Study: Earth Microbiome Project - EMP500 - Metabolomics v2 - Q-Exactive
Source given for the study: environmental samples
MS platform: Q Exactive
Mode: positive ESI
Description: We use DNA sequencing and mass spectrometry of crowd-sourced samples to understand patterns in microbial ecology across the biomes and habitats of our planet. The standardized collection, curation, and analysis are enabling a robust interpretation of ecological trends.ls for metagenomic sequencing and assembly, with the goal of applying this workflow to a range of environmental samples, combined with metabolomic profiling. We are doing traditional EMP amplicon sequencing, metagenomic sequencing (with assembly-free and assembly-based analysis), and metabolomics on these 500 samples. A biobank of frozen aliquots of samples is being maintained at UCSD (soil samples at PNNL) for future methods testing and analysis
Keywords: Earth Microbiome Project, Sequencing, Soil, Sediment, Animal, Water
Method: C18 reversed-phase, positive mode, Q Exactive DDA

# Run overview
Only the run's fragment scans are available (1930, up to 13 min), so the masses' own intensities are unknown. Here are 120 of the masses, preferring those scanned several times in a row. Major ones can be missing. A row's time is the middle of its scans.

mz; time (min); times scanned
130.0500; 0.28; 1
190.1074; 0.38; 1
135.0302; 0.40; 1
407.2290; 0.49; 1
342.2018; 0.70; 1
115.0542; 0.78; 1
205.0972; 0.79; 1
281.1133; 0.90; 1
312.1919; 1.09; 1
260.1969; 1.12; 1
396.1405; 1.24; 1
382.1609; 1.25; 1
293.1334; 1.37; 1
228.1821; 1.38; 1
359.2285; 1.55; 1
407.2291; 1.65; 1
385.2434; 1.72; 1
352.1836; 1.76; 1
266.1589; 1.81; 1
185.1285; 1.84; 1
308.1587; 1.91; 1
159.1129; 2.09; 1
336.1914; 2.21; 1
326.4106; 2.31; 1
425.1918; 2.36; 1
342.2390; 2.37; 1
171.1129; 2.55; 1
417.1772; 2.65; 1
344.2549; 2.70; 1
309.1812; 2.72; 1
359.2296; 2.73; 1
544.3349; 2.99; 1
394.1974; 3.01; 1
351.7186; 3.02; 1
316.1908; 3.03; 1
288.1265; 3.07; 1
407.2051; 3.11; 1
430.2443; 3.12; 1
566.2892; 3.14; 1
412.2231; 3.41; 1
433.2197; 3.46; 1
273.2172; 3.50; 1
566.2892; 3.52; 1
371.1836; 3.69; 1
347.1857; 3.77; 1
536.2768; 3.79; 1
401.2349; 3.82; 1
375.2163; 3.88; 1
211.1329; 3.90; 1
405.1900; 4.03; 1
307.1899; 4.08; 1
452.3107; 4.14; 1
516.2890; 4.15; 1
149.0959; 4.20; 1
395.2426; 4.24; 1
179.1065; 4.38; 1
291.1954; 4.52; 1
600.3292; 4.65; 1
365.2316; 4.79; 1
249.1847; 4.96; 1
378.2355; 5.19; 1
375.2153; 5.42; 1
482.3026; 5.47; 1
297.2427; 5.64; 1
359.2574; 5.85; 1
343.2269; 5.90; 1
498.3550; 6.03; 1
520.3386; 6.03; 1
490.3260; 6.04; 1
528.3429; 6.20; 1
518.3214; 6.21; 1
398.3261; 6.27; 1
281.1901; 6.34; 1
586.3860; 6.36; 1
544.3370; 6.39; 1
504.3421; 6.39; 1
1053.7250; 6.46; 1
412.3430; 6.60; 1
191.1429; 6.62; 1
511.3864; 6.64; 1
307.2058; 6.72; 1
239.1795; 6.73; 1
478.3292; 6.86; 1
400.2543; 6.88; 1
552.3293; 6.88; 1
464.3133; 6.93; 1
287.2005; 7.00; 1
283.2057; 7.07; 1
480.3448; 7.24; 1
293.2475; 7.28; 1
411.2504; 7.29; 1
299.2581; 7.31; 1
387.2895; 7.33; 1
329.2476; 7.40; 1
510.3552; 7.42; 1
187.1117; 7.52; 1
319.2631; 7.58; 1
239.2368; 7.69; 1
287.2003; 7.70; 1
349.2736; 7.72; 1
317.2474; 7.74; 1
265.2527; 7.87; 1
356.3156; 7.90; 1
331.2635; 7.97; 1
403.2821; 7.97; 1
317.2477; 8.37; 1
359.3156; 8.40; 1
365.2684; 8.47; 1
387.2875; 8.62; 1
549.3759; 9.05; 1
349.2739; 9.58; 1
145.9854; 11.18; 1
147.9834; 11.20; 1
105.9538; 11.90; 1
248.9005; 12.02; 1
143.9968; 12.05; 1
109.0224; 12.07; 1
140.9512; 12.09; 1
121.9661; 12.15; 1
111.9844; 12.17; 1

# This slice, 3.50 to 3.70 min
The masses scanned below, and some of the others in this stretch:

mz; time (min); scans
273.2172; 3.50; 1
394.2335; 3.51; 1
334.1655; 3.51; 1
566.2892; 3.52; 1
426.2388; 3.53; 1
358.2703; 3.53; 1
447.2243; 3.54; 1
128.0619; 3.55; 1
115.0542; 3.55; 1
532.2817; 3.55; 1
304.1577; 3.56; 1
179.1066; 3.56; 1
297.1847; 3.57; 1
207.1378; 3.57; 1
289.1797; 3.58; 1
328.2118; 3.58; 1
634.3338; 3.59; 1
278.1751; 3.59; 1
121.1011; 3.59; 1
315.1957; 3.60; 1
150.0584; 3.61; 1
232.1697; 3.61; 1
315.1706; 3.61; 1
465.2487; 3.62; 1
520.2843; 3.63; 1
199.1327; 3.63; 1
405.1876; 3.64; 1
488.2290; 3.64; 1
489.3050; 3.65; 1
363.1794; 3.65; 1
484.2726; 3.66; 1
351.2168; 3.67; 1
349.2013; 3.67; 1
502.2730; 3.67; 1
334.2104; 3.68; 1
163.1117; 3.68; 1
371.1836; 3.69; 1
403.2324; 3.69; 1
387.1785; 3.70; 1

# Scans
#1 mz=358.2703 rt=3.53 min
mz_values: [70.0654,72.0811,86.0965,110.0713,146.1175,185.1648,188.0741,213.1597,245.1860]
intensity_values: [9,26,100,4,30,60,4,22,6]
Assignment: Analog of H-Leu-Ile-OH (CCC(C)C(NC(=O)C(N)CC(C)C)C(=O)O); mass difference +113.0841, +C6H11NO. (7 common, 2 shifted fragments) So [M+H]+ of C18H35N3O4. The scaffold is a hypothesis.
Assigned peaks: 245.1860 C12H25N2O3+ | 185.1648 C10H21N2O+ | 146.1175 C7H16NO2+ | 86.0965 C5H12N+ | 72.0811 C4H10N+ | 70.0654 C4H8N+

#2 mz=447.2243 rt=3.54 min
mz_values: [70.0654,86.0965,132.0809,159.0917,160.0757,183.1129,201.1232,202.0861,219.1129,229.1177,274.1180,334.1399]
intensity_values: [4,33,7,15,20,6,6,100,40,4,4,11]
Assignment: C22H31N4O6+; most likely C22H30N4O6 as [M+H]+. No structure assigned. Class: Polypeptides.
Assigned peaks: 334.1399 C16H20N3O5+ | 274.1180 C14H16N3O3+ | 229.1177 C10H17N2O4+ | 219.1129 C12H15N2O2+ | 202.0861 C12H12NO2+ | 201.1232 C9H17N2O3+ | 183.1129 C9H15N2O2+ | 160.0757 C10H10NO+ | 159.0917 C10H11N2+ | 132.0809 C9H10N+ | 86.0965 C5H12N+ | 70.0654 C4H8N+
Possible structures for C22H30N4O6 [M+H]+ (probability): COC(=O)C(Cc1c[nH]c2ccccc12)NC(=O)C(CC(=O)O)NC(=O)C(N)CC(C)C (in silico): 0.18 | something else: 0.82

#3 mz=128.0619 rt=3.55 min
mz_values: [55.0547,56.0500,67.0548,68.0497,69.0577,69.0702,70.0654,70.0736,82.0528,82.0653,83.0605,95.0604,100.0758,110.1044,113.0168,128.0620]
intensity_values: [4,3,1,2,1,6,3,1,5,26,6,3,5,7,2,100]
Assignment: No formula scored well. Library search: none.

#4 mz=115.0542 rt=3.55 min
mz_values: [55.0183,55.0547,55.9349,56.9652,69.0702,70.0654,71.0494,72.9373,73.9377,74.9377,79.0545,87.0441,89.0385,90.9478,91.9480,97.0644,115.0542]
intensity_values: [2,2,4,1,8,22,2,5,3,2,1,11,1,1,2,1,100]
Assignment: Likely inorganic or metal-containing ion. A better scan would help confirm this.

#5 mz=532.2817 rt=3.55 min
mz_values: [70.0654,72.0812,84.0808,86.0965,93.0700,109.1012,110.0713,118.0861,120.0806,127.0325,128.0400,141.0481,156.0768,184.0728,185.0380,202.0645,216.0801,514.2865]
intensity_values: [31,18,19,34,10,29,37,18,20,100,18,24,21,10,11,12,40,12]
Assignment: Low-mass fragments fit 156.0768 C6H10N3O2+, 120.0806 C8H10N+, 118.0861 C5H12NO2+, 110.0713 C5H8N3+, 109.1012 C8H13+, 93.0700 C7H9+, 86.0965 C5H12N+, 84.0808 C5H10N+, 72.0812 C4H10N+, 70.0654 C4H8N+. No formula scored well. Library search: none.

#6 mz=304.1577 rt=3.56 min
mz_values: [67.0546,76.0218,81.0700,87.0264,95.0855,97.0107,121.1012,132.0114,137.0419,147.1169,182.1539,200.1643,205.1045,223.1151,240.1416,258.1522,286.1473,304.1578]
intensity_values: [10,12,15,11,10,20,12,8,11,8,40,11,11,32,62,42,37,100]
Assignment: C14H26NO4S+; most likely C14H25NO4S as [M+H]+. No structure assigned. Class: Carboxylic acids and derivatives.
Assigned peaks: 304.1578 C14H26NO4S+ precursor | 286.1473 C14H24NO3S+ (loss of H2O) | 258.1522 C13H24NO2S+ (loss of CH2O2) | 240.1416 C13H22NOS+ (loss of CH2O2 + H2O) | 223.1151 C13H19OS+ | 205.1045 C13H17S+ | 200.1643 C11H22NO2+ | 182.1539 C11H20NO+ | 147.1169 C11H15+ | 137.0419 C8H9S+ | 132.0114 C4H6NO2S+ | 121.1012 C9H13+ | 97.0107 C5H5S+ | 95.0855 C7H11+ | 87.0264 C4H7S+ | 81.0700 C6H9+ | 76.0218 C2H6NS+ | 67.0546 C5H7+
Possible structures for C14H25NO4S [M+H]+ (probability): O=C(O)CCCCCCCCCC1NC(C(=O)O)CS1 (in silico): 0.15 | something else: 0.85

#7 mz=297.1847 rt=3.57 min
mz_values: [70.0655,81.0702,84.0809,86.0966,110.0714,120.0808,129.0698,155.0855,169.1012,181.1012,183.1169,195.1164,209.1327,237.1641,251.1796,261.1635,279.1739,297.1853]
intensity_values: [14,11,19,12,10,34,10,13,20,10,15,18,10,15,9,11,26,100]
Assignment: Mass differences fit H2O to 279.1739, 2 H2O to 261.1635, CH2O2 to 251.1796, C2H4O2 to 237.1641. Low-mass fragments fit 169.1012 C13H13+, 155.0855 C12H11+, 129.0698 C10H9+, 120.0808 C8H10N+, 110.0714 C5H8N3+, 86.0966 C5H12N+, 84.0809 C5H10N+, 81.0702 C6H9+, 70.0655 C4H8N+. No formula scored well. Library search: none.

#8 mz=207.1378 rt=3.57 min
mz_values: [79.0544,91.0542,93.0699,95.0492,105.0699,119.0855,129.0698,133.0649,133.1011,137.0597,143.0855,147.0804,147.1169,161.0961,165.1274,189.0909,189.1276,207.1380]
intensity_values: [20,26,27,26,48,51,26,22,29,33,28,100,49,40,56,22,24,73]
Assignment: C13H19O2+; most likely C13H18O2 as [M+H]+. No structure assigned. A better scan would help confirm this.
Assigned peaks: 207.1380 C13H19O2+ precursor | 189.1276 C13H17O+ (loss of H2O) | 165.1274 C11H17O+ (loss of C2H2O) | 161.0961 C11H13O+ (loss of C2H6O) | 147.1169 C11H15+ (loss of C2H4O2) | 147.0804 C10H11O+ (loss of C3H8O) | 143.0855 C11H11+ | 137.0597 C8H9O2+ (loss of C5H10) | 133.1011 C10H13+ (loss of C3H6O2) | 133.0649 C9H9O+ (loss of C4H10O) | 129.0698 C10H9+ | 119.0855 C9H11+ (loss of C4H8O2) | 105.0699 C8H9+ | 95.0492 C6H7O+ | 93.0699 C7H9+ | 91.0542 C7H7+ | 79.0544 C6H7+
Possible structures for C13H18O2 [M+H]+ (probability): 4-Oxo-b-ionone, CC(=O)C=CC1=C(C)C(=O)CCC1(C)C: 0.06 | CC1=CCC2(O1)C(C)=CC(=O)CC2(C)C: 0.06 | 3,5,5-trimethyl-4-[(E)-3-oxobut-1-enyl]cyclohex-3-en-1-one, CC(=O)C=CC1=C(C)CC(=O)CC1(C)C: 0.04 | something else: 0.84

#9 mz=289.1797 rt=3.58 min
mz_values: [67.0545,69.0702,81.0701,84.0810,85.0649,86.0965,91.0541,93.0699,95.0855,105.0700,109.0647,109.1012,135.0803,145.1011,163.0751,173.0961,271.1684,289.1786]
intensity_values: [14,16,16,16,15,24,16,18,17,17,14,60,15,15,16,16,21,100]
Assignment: Mass differences fit H2O to 271.1684. Low-mass fragments fit 145.1011 C11H13+, 135.0803 C9H11O+, 109.1012 C8H13+, 109.0647 C7H9O+, 105.0700 C8H9+, 95.0855 C7H11+, 93.0699 C7H9+, 91.0541 C7H7+, 86.0965 C5H12N+, 85.0649 C5H9O+, 84.0810 C5H10N+, 81.0701 C6H9+, 69.0702 C5H9+, 67.0545 C5H7+. No formula scored well. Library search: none.

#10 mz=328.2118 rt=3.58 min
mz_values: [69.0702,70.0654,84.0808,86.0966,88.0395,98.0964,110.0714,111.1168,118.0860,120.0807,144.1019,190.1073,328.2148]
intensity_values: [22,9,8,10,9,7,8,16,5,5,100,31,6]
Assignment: Ion formula C17H30NO5+; adduct and structure open. Class: Carboxylic acids and derivatives.
Assigned peaks: 328.2148 C17H30NO5+ precursor | 190.1073 C8H16NO4+ | 144.1019 C7H14NO2+ | 120.0807 C8H10N+ | 118.0860 C5H12NO2+ | 111.1168 C8H15+ | 98.0964 C6H12N+ | 88.0395 C3H6NO2+ | 86.0966 C5H12N+ | 84.0808 C5H10N+ | 70.0654 C4H8N+ | 69.0702 C5H9+

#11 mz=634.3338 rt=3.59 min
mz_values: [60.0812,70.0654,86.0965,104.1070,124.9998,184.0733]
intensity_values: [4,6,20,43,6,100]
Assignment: Ion formula probably C30H53NO11P+.
Assigned peaks: 184.0733 C5H15NO4P+ | 124.9998 C2H6O4P+ | 104.1070 C5H14NO+ | 86.0965 C5H12N+ | 70.0654 C4H8N+ | 60.0812 C3H10N+

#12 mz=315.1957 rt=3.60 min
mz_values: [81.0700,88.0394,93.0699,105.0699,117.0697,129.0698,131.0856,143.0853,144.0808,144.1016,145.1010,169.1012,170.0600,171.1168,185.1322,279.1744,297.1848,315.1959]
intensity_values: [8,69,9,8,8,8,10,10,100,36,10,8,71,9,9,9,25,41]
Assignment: Ion formula C20H27O3+; adduct and structure open. Much of the strong signal is not assigned to this ion.

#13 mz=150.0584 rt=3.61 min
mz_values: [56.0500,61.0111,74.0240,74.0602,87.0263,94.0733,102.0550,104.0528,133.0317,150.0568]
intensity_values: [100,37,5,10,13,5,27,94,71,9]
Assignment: [M+H]+, C5H11NO2S, CSCCC(N)C(=O)O, Methionine [level 2]. Belongs to Organic acids and derivatives / Carboxylic acids and derivatives.
Assigned peaks: 150.0568 C5H12NO2S+ precursor | 133.0317 C5H9O2S+ (loss of NH3) | 104.0528 C4H10NS+ (loss of CH2O2) | 102.0550 C4H8NO2+ (loss of CH4S) | 87.0263 C4H7S+ (loss of CH5NO2) | 74.0602 C3H8NO+ (loss of C2H4OS) | 74.0240 C2H4NO2+ (loss of C3H8S) | 61.0111 C2H5S+ (loss of C3H7NO2) | 56.0500 C3H6N+ (loss of C2H6O2S)

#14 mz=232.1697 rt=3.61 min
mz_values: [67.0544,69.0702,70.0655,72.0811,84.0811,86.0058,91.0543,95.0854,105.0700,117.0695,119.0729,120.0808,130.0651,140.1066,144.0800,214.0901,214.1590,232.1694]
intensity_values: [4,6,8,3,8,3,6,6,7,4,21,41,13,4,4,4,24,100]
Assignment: Ion formula C15H22NO+; adduct and structure open.
Assigned peaks: 232.1694 C15H22NO+ precursor | 214.1590 C15H20N+ (loss of H2O) | 144.0800 C10H10N+ (loss of C5H12O) | 140.1066 C8H14NO+ (loss of C7H8) | 130.0651 C9H8N+ | 120.0808 C8H10N+ | 119.0729 C8H9N+• | 117.0695 C9H9+ | 105.0700 C8H9+ | 95.0854 C7H11+ | 91.0543 C7H7+ | 84.0811 C5H10N+ | 72.0811 C4H10N+ | 70.0655 C4H8N+ | 69.0702 C5H9+ | 67.0544 C5H7+

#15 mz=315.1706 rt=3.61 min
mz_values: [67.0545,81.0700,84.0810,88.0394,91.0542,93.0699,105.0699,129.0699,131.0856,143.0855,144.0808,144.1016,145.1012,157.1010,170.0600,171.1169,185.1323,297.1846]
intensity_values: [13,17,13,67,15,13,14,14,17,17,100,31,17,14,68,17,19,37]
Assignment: Formula candidates: C18H23N2O3+, score 0.73. The first would be C18H22N2O3 as [M+H]+. Assuming C18H23N2O3+: fragments: 185.1323 C14H17+, 171.1169 C13H15+, 170.0600 C11H8NO+, 157.1010 C12H13+, 145.1012 C11H13+, 144.1016 C7H14NO2+, 144.0808 C10H10N+, 143.0855 C11H11+, 131.0856 C10H11+, 129.0699 C10H9+, 105.0699 C8H9+, 93.0699 C7H9+, 91.0542 C7H7+, 88.0394 C3H6NO2+, 84.0810 C5H10N+, 81.0700 C6H9+, 67.0545 C5H7+. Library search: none.

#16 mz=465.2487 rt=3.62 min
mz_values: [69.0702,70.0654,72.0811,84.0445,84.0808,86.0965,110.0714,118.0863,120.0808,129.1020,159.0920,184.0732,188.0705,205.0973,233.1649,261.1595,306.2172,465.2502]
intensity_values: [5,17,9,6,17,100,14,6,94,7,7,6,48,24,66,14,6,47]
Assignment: C26H33N4O4+; most likely C26H32N4O4 as [M+H]+. No structure assigned.
Assigned peaks: 465.2502 C26H33N4O4+ precursor | 306.2172 C17H28N3O2+ | 261.1595 C15H21N2O2+ | 233.1649 C14H21N2O+ | 205.0973 C11H13N2O2+ | 188.0705 C11H10NO2+ | 159.0920 C10H11N2+ | 129.1020 C6H13N2O+ | 120.0808 C8H10N+ | 118.0863 C5H12NO2+ | 110.0714 C5H8N3+ | 86.0965 C5H12N+ | 84.0808 C5H10N+ | 84.0445 C4H6NO+ | 72.0811 C4H10N+ | 70.0654 C4H8N+ | 69.0702 C5H9+

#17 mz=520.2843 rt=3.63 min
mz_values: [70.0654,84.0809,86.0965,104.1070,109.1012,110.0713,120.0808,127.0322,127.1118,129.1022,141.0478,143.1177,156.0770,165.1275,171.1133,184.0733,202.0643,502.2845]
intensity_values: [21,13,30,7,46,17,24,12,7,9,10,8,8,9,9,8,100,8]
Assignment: Low-mass fragments fit 171.1133 C8H15N2O2+, 165.1275 C11H17O+, 156.0770 C6H10N3O2+, 143.1177 C7H15N2O+, 129.1022 C6H13N2O+, 127.1118 C8H15O+, 120.0808 C8H10N+, 110.0713 C5H8N3+, 109.1012 C8H13+, 104.1070 C5H14NO+, 86.0965 C5H12N+, 84.0809 C5H10N+, 70.0654 C4H8N+. Formula candidates: C27H42N3O5S+, score 0.38. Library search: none.

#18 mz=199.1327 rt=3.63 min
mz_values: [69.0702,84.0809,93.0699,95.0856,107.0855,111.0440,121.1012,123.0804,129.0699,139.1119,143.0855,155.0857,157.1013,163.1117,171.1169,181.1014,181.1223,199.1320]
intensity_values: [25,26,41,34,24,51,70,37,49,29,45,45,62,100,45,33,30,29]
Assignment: Mass differences fit H2O to 181.1223, 2 H2O to 163.1117, C2H4O2 to 139.1119. Low-mass fragments fit 139.1119 C9H15O+, 123.0804 C8H11O+, 121.1012 C9H13+, 111.0440 C6H7O2+, 107.0855 C8H11+, 95.0856 C7H11+, 93.0699 C7H9+, 69.0702 C5H9+. No formula scored well. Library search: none.

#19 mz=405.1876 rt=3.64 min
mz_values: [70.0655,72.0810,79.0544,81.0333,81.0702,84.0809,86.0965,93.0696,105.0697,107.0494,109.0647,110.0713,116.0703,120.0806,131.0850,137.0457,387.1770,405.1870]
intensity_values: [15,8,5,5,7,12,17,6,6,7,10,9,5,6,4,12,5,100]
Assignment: Mass differences fit H2O to 387.1770. Low-mass fragments fit 137.0457 C5H5N4O+, 131.0850 C10H11+, 120.0806 C8H10N+, 116.0703 C5H10NO2+, 110.0713 C5H8N3+, 109.0647 C7H9O+, 107.0494 C7H7O+, 105.0697 C8H9+, 93.0696 C7H9+, 86.0965 C5H12N+, 84.0809 C5H10N+, 81.0702 C6H9+, 81.0333 C5H5O+, 79.0544 C6H7+, 72.0810 C4H10N+, 70.0655 C4H8N+. Formula candidates: C18H33N2O4S2+, score 0.18; C18H25N6O5+, score 0.18. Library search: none.

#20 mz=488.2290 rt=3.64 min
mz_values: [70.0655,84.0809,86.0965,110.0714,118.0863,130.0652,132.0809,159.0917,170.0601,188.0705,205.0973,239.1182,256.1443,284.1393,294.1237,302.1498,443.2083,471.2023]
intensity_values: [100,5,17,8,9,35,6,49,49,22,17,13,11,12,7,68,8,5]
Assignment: Likely NC(Cc1c[nH]c2ccccc12)C(=O)N1CCCC1C(=O)NC(Cc1c[nH]c2ccccc12)C(=O)O or a close isomer (C27H29N5O4, [M+H]+).
Assigned peaks: 471.2023 C27H27N4O4+ (loss of NH3) | 443.2083 C26H27N4O3+ (loss of CH3NO) | 302.1498 C16H20N3O3+ | 294.1237 C17H16N3O2+ | 284.1393 C16H18N3O2+ | 256.1443 C15H18N3O+ | 239.1182 C15H15N2O+ | 205.0973 C11H13N2O2+ | 188.0705 C11H10NO2+ | 170.0601 C11H8NO+ | 159.0917 C10H11N2+ | 132.0809 C9H10N+ | 130.0652 C9H8N+ | 118.0863 C5H12NO2+ | 110.0714 C5H8N3+ | 86.0965 C5H12N+ | 84.0809 C5H10N+ | 70.0655 C4H8N+

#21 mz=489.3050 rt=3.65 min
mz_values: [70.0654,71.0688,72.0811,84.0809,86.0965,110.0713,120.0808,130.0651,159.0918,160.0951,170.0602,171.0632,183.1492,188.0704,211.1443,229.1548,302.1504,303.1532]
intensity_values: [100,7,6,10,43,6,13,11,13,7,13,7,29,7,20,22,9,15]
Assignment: C26H41N4O5+; most likely C26H40N4O5 as [M+H]+. No structure assigned. Class: Polypeptides.
Assigned peaks: 302.1504 C16H20N3O3+ | 229.1548 C11H21N2O3+ | 211.1443 C11H19N2O2+ | 188.0704 C11H10NO2+ | 183.1492 C10H19N2O+ | 170.0602 C11H8NO+ | 159.0918 C10H11N2+ | 130.0651 C9H8N+ | 120.0808 C8H10N+ | 110.0713 C5H8N3+ | 86.0965 C5H12N+ | 84.0809 C5H10N+ | 72.0811 C4H10N+ | 70.0654 C4H8N+
Possible structures for C26H40N4O5 [M+H]+ (probability): CCC(C)C(NC(=O)C(NC(=O)C1CCCN1C(=O)C(N)Cc1ccccc1)C(C)CC)C(=O)O (in silico): 0.08 | CCC(C)C(NC(=O)C1CCCN1C(=O)C(N)Cc1ccccc1)C(=O)NC(CC(C)C)C(=O)O (in silico): 0.04 | CCC(C)C(NC(=O)C(CC(C)C)NC(=O)C1CCCN1C(=O)C(N)Cc1ccccc1)C(=O)O (in silico): 0.03 | something else: 0.85

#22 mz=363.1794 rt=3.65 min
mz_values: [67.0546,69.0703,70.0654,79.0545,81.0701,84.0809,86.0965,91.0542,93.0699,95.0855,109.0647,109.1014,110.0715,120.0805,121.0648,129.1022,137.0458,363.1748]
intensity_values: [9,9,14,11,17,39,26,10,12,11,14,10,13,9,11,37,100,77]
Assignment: Low-mass fragments fit 137.0458 C5H5N4O+, 129.1022 C6H13N2O+, 121.0648 C8H9O+, 120.0805 C8H10N+, 110.0715 C5H8N3+, 109.1014 C8H13+, 109.0647 C7H9O+, 95.0855 C7H11+, 93.0699 C7H9+, 91.0542 C7H7+, 86.0965 C5H12N+, 84.0809 C5H10N+, 81.0701 C6H9+, 79.0545 C6H7+, 70.0654 C4H8N+, 69.0703 C5H9+, 67.0546 C5H7+. Formula candidates: C15H28ClN4O4+, score 0.19. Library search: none.

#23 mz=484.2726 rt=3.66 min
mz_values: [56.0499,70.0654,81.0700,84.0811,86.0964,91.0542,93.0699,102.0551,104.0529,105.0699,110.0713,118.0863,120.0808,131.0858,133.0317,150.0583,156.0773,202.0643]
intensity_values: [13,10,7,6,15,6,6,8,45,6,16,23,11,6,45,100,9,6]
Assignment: Tentatively CC(CC(=O)NCCS(=O)(=O)O)C1CCC2C3C(O)CC4CC(O)CCC4(C)C3CC(O)C12C or a related isomer (C25H43NO7S, [M+H-H2O]+). A better scan would help confirm this.
Assigned peaks: 202.0643 C15H8N+ | 150.0583 C5H12NO2S+ | 133.0317 C5H9O2S+ | 131.0858 C10H11+ | 120.0808 C8H10N+ | 118.0863 C5H12NO2+ | 105.0699 C8H9+ | 104.0529 C4H10NS+ | 102.0551 C4H8NO2+ | 93.0699 C7H9+ | 91.0542 C7H7+ | 86.0964 C5H12N+ | 84.0811 C5H10N+ | 81.0700 C6H9+ | 70.0654 C4H8N+ | 56.0499 C3H6N+
Possible structures for C25H43NO7S [M+H-H2O]+ (probability): CC(CC(=O)NCCS(=O)(=O)O)C1CCC2C3C(O)CC4CC(O)CCC4(C)C3CC(O)C12C: 0.16 | something else: 0.84

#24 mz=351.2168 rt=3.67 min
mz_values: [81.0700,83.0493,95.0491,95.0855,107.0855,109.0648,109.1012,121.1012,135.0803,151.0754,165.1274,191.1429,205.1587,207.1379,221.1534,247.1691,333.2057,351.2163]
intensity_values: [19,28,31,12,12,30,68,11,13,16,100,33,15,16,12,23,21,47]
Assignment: Ion formula C20H31O5+; adduct and structure open.
Assigned peaks: 351.2163 C20H31O5+ precursor | 333.2057 C20H29O4+ (loss of H2O) | 247.1691 C16H23O2+ | 221.1534 C14H21O2+ | 207.1379 C13H19O2+ | 205.1587 C14H21O+ | 191.1429 C13H19O+ | 165.1274 C11H17O+ | 151.0754 C9H11O2+ | 135.0803 C9H11O+ | 121.1012 C9H13+ | 109.1012 C8H13+ | 109.0648 C7H9O+ | 107.0855 C8H11+ | 95.0855 C7H11+ | 95.0491 C6H7O+ | 83.0493 C5H7O+ | 81.0700 C6H9+

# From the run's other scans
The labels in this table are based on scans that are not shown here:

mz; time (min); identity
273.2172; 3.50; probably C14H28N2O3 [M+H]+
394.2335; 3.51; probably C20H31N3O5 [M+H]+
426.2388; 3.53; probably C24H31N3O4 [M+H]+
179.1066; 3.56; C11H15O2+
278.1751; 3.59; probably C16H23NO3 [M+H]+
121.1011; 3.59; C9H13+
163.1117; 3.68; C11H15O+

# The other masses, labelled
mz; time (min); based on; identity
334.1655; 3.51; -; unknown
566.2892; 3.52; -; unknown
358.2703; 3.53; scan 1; probably C18H35N3O4 [M+H]+
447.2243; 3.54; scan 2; probably C22H30N4O6 [M+H]+
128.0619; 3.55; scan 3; unknown
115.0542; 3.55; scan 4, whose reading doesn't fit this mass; unknown
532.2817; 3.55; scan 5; unknown
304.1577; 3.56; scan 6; probably C14H25NO4S [M+H]+
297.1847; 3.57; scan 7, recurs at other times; unknown (perhaps background, or a peak's tail)
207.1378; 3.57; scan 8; probably C13H18O2 [M+H]+
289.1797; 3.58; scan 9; unknown
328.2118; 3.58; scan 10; C17H30NO5+
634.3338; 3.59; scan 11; tentatively C30H53NO11P+
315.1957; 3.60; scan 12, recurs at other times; probably C20H27O3+ (the spectrum may be mixed) (perhaps background, or a peak's tail)
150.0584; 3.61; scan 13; putatively Methionine, C5H11NO2S [M+H]+
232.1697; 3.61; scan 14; C15H22NO+
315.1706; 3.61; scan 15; unknown
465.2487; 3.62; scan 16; probably C26H32N4O4 [M+H]+
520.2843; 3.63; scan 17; unknown
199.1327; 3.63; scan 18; unknown
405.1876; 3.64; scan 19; unknown
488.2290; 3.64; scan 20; likely NC(Cc1c[nH]c2ccccc12)C(=O)N1CCCC1C(=O)NC(Cc1c[nH]c2ccccc12)C(=O)O or an isomer, C27H29N5O4 [M+H]+
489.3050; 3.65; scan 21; probably C26H40N4O5 [M+H]+
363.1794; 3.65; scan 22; unknown
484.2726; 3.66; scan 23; tentatively CC(CC(=O)NCCS(=O)(=O)O)C1CCC2C3C(O)CC4CC(O)CCC4(C)C3CC(O)C12C or an isomer, C25H43NO7S [M+H-H2O]+
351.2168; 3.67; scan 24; C20H31O5+
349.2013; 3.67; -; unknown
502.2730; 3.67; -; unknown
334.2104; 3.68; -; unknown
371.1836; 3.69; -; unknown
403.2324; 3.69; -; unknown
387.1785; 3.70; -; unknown